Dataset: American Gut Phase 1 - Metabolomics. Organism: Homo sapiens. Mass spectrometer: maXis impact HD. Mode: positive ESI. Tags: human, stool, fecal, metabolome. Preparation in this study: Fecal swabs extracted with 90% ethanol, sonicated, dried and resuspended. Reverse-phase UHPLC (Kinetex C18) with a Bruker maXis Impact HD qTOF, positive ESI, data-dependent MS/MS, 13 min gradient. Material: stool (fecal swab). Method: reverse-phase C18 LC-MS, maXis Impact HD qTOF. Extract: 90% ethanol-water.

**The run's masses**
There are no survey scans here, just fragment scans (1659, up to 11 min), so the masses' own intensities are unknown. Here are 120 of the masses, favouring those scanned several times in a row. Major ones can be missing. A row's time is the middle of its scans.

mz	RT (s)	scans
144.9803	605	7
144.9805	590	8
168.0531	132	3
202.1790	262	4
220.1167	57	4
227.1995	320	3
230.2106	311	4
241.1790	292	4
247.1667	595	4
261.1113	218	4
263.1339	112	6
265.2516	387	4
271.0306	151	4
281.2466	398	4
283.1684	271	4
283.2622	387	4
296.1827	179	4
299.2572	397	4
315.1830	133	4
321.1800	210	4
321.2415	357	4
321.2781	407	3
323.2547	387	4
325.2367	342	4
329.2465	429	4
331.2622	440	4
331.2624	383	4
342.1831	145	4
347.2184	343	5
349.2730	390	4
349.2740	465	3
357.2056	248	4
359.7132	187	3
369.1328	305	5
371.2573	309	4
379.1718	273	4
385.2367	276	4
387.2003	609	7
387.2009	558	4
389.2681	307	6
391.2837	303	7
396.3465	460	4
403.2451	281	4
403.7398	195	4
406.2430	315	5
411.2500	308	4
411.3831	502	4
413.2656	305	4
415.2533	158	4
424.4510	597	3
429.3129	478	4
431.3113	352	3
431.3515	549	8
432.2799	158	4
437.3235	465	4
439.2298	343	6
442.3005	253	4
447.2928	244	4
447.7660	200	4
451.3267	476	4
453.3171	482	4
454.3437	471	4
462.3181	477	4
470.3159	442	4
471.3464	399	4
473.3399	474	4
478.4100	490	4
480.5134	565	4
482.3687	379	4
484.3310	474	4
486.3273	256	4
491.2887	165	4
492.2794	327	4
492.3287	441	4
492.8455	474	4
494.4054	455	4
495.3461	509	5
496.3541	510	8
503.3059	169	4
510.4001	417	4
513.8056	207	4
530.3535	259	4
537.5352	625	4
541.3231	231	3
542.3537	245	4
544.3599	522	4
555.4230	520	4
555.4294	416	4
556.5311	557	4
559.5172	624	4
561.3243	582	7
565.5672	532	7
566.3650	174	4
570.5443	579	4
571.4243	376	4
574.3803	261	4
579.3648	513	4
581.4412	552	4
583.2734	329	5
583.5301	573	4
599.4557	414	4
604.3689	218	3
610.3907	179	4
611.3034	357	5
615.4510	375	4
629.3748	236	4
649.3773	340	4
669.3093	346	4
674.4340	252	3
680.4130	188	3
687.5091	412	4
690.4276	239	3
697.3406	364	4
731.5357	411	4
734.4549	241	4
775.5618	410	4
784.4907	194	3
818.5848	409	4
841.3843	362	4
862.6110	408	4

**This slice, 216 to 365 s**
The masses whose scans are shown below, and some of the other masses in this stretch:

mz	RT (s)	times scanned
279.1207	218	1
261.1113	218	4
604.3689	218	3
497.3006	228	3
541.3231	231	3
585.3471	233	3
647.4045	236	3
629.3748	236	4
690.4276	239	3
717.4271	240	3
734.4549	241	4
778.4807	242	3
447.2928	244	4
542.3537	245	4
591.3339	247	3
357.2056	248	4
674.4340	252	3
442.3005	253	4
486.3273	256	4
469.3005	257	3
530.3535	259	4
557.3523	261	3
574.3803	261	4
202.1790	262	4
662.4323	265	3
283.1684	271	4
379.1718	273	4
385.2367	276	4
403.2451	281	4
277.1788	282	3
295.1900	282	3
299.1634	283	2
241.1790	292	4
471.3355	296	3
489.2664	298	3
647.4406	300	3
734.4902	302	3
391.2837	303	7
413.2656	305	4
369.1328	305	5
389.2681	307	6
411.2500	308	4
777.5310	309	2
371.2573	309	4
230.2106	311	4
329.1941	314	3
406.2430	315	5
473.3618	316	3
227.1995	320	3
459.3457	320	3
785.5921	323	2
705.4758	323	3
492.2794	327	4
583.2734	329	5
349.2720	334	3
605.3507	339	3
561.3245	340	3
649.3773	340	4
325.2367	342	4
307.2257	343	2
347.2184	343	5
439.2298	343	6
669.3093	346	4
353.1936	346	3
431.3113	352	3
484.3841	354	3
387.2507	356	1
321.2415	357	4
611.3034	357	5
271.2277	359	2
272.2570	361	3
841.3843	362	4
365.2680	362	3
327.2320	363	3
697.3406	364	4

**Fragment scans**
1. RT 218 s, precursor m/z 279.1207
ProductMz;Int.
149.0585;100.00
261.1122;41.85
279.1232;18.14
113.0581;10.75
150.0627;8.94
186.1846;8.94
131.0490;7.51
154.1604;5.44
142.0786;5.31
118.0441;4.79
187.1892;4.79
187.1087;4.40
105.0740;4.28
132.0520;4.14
Best ion formula, uncertain: C15H19O5+. A better scan would help confirm this. (p = 0.77)

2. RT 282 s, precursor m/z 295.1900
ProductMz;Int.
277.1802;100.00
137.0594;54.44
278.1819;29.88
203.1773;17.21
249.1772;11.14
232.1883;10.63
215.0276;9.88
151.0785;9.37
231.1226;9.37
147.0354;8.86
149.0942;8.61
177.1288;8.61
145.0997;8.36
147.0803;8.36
Composition C17H27O4+; not identified further. (p = 0.98)

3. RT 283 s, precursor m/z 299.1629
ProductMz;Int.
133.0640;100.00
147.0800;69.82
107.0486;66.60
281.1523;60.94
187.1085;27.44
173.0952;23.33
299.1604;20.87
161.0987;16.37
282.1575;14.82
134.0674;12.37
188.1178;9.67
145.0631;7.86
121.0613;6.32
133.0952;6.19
Fragment formulas: 147.0800 C10H11O+, 133.0640 C9H9O+. Composition C19H23O3+; not identified further. (p = 1.00)

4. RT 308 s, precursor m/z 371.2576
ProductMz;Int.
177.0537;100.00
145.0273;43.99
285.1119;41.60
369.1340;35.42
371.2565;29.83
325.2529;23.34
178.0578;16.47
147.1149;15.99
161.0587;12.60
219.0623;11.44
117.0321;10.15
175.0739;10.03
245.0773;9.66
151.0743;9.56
Assigned ions: 325.2529 C23H33O+, 177.0537 C10H9O3+, 145.0273 C9H5O2+. Composition C24H35O3+; not identified further. (p = 0.98) Likely class: Steroids and steroid derivatives.

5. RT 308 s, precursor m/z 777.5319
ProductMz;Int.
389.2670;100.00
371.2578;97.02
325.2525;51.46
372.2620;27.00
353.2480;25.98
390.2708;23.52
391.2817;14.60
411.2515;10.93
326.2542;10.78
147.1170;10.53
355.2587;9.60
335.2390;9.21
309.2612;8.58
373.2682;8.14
Fragment formulas: 389.2670 C24H37O4+, 371.2578 C24H35O3+. Composition C48H73O8+; not identified further. (p = 1.00) Likely class: Steroids and steroid derivatives.

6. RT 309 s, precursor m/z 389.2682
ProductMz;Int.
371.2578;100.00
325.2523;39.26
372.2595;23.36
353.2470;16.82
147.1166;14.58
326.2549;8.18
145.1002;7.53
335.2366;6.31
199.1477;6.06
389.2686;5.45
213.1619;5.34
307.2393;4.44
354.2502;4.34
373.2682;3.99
Peaks explained: 371.2578 C24H35O3+, 353.2470 C24H33O2+, 325.2523 C23H33O+. Composition C24H37O4+; not identified further. (p = 1.00) Likely class: Steroids and steroid derivatives.

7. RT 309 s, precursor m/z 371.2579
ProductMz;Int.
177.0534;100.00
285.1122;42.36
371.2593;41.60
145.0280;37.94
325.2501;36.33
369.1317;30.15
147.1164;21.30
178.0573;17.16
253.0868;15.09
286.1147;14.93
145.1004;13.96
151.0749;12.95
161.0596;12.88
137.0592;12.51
Assigned product ions: 325.2501 C23H33O+, 177.0534 C10H9O3+, 151.0749 C9H11O2+, 147.1164 C11H15+, 145.1004 C11H13+, 145.0280 C9H5O2+. Composition C24H35O3+; not identified further. (p = 0.98) Likely class: Steroids and steroid derivatives.

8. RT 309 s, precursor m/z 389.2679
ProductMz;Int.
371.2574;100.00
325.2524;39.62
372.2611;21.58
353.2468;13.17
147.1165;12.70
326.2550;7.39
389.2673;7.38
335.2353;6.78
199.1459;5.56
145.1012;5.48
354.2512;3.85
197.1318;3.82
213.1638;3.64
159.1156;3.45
Assigned ions: 371.2574 C24H35O3+, 353.2468 C24H33O2+, 325.2524 C23H33O+. Composition C24H37O4+; not identified further. (p = 1.00) Likely class: Steroids and steroid derivatives.

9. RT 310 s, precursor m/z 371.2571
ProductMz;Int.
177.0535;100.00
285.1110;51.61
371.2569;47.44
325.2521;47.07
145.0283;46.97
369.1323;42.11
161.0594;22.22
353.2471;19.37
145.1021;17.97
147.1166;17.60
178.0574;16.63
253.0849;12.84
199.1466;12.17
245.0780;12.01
Composition C24H35O3+; not identified further. (p = 0.98) Likely class: Steroids and steroid derivatives.

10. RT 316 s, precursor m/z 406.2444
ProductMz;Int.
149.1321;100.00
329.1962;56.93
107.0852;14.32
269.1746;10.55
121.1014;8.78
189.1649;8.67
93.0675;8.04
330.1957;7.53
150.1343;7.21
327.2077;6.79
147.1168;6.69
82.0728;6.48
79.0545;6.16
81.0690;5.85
Fragments: 329.1962 C17H29O6+, 149.1321 C11H17+, 107.0852 C8H11+. Likely formula C19H32O8 ([M+NH4]+, ion C19H36NO8+). (p = 0.95) Likely class: Carboxylic acids and derivatives.

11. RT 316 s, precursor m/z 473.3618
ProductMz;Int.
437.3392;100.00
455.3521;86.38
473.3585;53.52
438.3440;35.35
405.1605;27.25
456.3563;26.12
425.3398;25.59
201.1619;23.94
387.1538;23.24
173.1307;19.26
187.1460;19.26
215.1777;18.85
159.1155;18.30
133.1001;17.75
Assigned product ions: 455.3521 C30H47O3+, 437.3392 C30H45O2+, 425.3398 C29H45O2+. Composition C30H49O4+; not identified further. (p = 0.99)

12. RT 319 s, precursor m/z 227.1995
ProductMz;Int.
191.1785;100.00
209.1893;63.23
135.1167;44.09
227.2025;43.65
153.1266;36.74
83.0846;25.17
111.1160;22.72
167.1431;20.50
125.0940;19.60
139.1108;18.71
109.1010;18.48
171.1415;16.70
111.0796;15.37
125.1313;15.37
Composition C14H27O2+; not identified further. (p = 1.00)

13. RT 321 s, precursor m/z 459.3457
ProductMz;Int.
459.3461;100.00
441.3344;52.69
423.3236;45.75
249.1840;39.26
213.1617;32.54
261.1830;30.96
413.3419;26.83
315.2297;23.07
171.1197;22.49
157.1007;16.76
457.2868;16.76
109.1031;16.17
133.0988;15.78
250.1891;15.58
Peaks explained: 441.3344 C29H45O3+, 423.3236 C29H43O2+, 261.1830 C17H25O2+, 249.1840 C16H25O2+. Composition C29H47O4+; not identified further. (p = 0.96)

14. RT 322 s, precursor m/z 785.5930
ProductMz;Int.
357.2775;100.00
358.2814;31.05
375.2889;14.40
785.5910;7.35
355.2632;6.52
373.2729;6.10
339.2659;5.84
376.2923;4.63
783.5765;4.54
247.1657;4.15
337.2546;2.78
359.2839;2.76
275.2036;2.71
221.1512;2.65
Peaks explained: 375.2889 C24H39O3+, 373.2729 C24H37O3+, 357.2775 C24H37O2+, 355.2632 C24H35O2+. Composition C48H81O8+; not identified further. (p = 1.00) Likely class: Steroids and steroid derivatives.

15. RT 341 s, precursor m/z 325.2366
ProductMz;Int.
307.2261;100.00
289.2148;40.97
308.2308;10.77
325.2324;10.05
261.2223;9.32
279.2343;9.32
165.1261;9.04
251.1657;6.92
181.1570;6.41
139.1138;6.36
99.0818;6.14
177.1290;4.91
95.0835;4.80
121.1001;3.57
Peaks explained: 307.2261 C19H31O3+, 289.2148 C19H29O2+, 261.2223 C18H29O+, 165.1261 C11H17O+. Likely formula C19H32O4 ([M+H]+, ion C19H33O4+). (p = 0.91)

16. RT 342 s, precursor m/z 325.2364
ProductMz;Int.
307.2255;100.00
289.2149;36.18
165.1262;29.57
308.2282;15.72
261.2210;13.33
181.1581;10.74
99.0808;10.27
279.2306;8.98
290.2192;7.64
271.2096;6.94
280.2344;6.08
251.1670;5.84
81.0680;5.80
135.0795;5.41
Assigned product ions: 307.2255 C19H31O3+, 289.2149 C19H29O2+, 261.2210 C18H29O+, 165.1262 C11H17O+. Likely formula C19H32O4 ([M+H]+, ion C19H33O4+). (p = 0.90)

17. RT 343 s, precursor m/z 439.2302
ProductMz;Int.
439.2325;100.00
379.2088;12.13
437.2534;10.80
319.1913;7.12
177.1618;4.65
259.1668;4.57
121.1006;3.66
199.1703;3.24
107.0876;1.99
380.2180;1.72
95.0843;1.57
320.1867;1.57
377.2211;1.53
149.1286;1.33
Assigned ions: 319.1913 C19H27O4+, 259.1668 C15H24NaO2+. Likely formula C21H36O8 ([M+Na]+, ion C21H36NaO8+). (p = 0.95) Likely class: Carboxylic acids and derivatives.

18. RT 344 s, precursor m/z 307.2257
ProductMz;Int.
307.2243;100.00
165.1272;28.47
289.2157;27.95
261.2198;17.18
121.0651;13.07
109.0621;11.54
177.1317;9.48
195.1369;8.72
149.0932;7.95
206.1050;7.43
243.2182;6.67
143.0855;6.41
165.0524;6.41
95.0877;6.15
Peaks explained: 289.2157 C19H29O2+, 261.2198 C18H29O+, 195.1369 C12H19O2+, 165.1272 C11H17O+, 143.0855 C11H11+, 121.0651 C8H9O+. Composition C19H31O3+; not identified further. (p = 0.98)

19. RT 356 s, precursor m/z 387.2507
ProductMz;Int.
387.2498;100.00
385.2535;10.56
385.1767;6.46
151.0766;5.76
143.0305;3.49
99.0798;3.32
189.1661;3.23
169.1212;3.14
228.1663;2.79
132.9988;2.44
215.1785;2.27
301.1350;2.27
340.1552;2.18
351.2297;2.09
Fragments: 215.1785 C16H23+, 169.1212 C10H17O2+, 143.0305 C4H8NaO4+, 99.0798 C6H11O+. Best ion formula, uncertain: C22H36NaO4+.

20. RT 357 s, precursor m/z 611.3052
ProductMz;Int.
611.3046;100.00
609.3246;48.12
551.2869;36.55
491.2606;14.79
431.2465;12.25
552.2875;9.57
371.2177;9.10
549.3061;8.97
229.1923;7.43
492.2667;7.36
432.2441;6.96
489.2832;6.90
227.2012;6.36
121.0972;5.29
Best ion formula, uncertain: C29H48NaO12+. A better scan would help confirm this. (p = 0.82)

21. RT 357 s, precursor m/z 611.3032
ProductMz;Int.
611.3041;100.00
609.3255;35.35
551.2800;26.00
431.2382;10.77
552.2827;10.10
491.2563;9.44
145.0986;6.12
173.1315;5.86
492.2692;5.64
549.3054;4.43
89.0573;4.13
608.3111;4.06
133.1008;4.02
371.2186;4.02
Best ion formula, uncertain: C29H48NaO12+. A better scan would help confirm this. (p = 0.81)

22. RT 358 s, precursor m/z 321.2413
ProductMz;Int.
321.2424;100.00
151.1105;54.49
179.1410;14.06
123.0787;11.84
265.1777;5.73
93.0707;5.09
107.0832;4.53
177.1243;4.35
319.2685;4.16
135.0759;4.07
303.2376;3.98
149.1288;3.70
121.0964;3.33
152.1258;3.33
Fragments: 265.1777 C16H25O3+, 151.1105 C10H15O+. Composition C20H33O3+; not identified further. (p = 0.94)

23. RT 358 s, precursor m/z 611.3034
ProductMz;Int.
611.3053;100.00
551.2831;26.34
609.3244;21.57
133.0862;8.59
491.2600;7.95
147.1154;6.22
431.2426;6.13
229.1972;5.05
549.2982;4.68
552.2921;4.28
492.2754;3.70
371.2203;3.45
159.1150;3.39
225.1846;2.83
Best ion formula, uncertain: C29H48NaO12+. A better scan would help confirm this. (p = 0.86)

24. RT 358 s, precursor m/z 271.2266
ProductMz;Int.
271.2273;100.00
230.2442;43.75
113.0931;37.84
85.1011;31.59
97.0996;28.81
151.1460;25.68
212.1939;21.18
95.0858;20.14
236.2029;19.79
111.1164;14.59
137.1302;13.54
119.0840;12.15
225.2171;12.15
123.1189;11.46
Assigned ions: 111.1164 C8H15+, 95.0858 C7H11+, 85.1011 C6H13+. Best ion formula, uncertain: C16H31O3+. Some main peaks are unassigned, so the spectrum may be mixed.

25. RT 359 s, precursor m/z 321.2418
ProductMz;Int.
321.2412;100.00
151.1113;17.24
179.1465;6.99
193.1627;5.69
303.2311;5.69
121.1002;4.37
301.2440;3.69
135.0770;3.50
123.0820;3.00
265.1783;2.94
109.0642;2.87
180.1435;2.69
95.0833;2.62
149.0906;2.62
Peaks explained: 303.2311 C20H31O2+, 265.1783 C16H25O3+, 151.1113 C10H15O+, 121.1002 C9H13+, 109.0642 C7H9O+. Likely formula C20H32O3 ([M+H]+, ion C20H33O3+).

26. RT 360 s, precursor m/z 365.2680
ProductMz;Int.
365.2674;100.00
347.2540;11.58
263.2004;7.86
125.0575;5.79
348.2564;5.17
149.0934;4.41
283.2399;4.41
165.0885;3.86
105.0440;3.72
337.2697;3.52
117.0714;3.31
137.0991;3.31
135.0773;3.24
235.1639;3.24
Peaks explained: 283.2399 C21H31+, 263.2004 C17H27O2+. Best ion formula, uncertain: C22H37O4+.

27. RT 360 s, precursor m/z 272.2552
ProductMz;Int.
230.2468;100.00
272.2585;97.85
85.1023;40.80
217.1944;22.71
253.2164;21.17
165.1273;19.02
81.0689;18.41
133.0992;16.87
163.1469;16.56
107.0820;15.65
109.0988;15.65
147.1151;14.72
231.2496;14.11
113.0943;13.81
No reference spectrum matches. No formula scored well.

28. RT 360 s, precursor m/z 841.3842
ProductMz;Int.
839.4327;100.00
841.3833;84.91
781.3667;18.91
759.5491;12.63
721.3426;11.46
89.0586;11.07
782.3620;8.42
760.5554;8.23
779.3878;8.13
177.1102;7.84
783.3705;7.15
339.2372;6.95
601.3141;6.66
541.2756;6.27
Best ion formula, uncertain: C39H62NaO18+. This ion alone may not settle the call.

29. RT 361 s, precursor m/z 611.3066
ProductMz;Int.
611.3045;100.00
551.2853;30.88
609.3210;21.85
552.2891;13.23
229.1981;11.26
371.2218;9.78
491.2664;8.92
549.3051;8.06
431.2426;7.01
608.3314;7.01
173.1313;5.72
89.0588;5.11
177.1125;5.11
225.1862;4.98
Best ion formula, uncertain: C29H48NaO12+. A better scan would help confirm this.

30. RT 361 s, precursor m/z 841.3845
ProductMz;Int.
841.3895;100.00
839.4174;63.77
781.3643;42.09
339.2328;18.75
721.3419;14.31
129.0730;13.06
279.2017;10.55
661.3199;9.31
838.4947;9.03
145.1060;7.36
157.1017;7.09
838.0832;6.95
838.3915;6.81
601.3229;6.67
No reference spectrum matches. No formula scored well. Mass differences fit C2H4O2 to 781.3643, C6H12O6 to 661.3199. Low-mass fragments fit 157.1017 C12H13+.

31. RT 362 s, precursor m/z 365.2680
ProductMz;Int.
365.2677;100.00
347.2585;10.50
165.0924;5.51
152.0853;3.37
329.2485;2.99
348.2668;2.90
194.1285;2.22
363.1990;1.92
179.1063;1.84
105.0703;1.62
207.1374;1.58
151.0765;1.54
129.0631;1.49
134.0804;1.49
Fragment formulas: 347.2585 C22H35O3+, 329.2485 C22H33O2+, 179.1063 C11H15O2+, 105.0703 C8H9+. Best ion formula, uncertain: C22H37O4+.

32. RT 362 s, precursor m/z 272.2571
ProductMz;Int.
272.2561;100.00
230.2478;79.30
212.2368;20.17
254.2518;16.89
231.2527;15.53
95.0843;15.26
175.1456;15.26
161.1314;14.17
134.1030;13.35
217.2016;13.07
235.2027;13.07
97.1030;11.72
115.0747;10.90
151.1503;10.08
Fragment formulas: 230.2478 C14H32NO+, 212.2368 C14H30N+, 115.0747 C6H11O2+. Best ion formula, uncertain: C16H34NO2+.

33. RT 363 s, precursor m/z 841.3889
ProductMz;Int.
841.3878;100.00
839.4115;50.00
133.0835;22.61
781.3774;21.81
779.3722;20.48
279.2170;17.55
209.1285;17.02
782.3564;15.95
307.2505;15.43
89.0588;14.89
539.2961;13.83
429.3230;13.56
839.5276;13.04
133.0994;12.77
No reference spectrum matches. No formula scored well. Low-mass fragments fit 89.0588 C4H9O2+. Commonly read as 89.0588 (polyethylene glycol unit), though other structures fit.

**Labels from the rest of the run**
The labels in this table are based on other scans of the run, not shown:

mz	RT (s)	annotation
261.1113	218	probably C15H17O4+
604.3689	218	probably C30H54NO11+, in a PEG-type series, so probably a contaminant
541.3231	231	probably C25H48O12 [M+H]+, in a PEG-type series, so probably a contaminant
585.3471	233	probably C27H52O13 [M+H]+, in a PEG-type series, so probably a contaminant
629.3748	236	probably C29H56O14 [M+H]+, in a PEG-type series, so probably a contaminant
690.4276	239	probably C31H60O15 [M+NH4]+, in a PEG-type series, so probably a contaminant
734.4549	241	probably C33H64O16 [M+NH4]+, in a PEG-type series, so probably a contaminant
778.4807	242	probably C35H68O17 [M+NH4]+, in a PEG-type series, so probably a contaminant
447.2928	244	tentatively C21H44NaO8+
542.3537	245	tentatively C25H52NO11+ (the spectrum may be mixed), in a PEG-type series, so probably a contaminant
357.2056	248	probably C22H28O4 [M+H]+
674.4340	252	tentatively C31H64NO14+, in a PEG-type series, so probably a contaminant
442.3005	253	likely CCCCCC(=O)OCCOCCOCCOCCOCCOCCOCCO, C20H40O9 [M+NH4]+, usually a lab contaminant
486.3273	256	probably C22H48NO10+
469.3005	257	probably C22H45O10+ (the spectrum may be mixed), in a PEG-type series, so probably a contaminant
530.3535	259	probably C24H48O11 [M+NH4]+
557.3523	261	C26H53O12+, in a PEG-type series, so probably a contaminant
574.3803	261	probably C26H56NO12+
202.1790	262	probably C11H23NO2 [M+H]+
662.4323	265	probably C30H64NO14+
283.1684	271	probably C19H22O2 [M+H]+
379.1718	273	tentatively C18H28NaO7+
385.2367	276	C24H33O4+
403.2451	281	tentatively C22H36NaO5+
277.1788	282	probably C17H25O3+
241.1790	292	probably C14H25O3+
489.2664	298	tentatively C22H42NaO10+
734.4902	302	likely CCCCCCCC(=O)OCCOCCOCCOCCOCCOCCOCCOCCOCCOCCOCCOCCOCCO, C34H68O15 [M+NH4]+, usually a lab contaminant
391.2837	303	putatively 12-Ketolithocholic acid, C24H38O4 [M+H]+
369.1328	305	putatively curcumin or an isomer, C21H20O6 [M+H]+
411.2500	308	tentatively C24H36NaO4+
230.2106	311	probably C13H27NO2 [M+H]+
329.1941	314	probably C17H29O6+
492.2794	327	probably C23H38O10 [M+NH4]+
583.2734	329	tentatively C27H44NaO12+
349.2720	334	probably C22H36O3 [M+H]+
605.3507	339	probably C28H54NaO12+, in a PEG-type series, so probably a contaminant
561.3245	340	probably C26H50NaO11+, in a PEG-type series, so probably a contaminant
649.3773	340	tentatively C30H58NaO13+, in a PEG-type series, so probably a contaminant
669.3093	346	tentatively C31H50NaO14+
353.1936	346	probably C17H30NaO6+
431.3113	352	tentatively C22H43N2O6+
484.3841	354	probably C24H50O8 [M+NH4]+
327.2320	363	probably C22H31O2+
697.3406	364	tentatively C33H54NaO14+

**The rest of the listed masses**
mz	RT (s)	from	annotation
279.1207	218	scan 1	tentatively C15H19O5+
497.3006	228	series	likely a PEG-type polymer or detergent, one of a series 44.026 Da apart in neutral mass
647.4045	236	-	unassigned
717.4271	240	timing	probably [M+H]+ of the molecule that gives 734.4549 (C33H64O16), in a PEG-type series, so probably a contaminant
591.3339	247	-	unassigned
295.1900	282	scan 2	C17H27O4+
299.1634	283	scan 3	C19H23O3+
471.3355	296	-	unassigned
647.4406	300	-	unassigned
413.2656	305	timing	probably [M+Na]+ of the molecule that gives 391.2837 (putatively 12-Ketolithocholic acid)
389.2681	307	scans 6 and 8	C24H37O4+
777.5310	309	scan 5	C48H73O8+
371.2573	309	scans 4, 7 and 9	C24H35O3+
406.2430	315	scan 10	probably C19H32O8 [M+NH4]+
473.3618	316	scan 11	C30H49O4+
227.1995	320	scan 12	C14H27O2+
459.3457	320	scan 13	C29H47O4+
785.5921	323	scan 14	C48H81O8+
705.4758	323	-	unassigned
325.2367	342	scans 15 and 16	probably C19H32O4 [M+H]+
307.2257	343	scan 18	C19H31O3+
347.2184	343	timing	probably [M+Na]+ of the molecule that gives 325.2367 (C19H32O4)
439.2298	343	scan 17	probably C21H36O8 [M+Na]+
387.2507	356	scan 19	tentatively C22H36NaO4+
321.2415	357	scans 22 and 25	probably C20H32O3 [M+H]+
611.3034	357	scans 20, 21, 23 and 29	tentatively C29H48NaO12+
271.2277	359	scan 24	tentatively C16H31O3+ (the spectrum may be mixed)
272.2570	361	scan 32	tentatively C16H34NO2+
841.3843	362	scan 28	tentatively C39H62NaO18+
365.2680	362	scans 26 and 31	tentatively C22H37O4+

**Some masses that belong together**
- At 241 s, 2 masses probably come from one molecule, C33H64O16, in a PEG-type series, so probably a contaminant: 734.4549 [M+NH4]+ and 717.4271 [M+H]+.
- At 303 s, 2 masses probably come from one molecule, putatively 12-Ketolithocholic acid (C24H38O4): 391.2837 [M+H]+ and 413.2656 [M+Na]+.
- At 342 s, 2 masses probably come from one molecule, C19H32O4: 325.2367 [M+H]+ and 347.2184 [M+Na]+.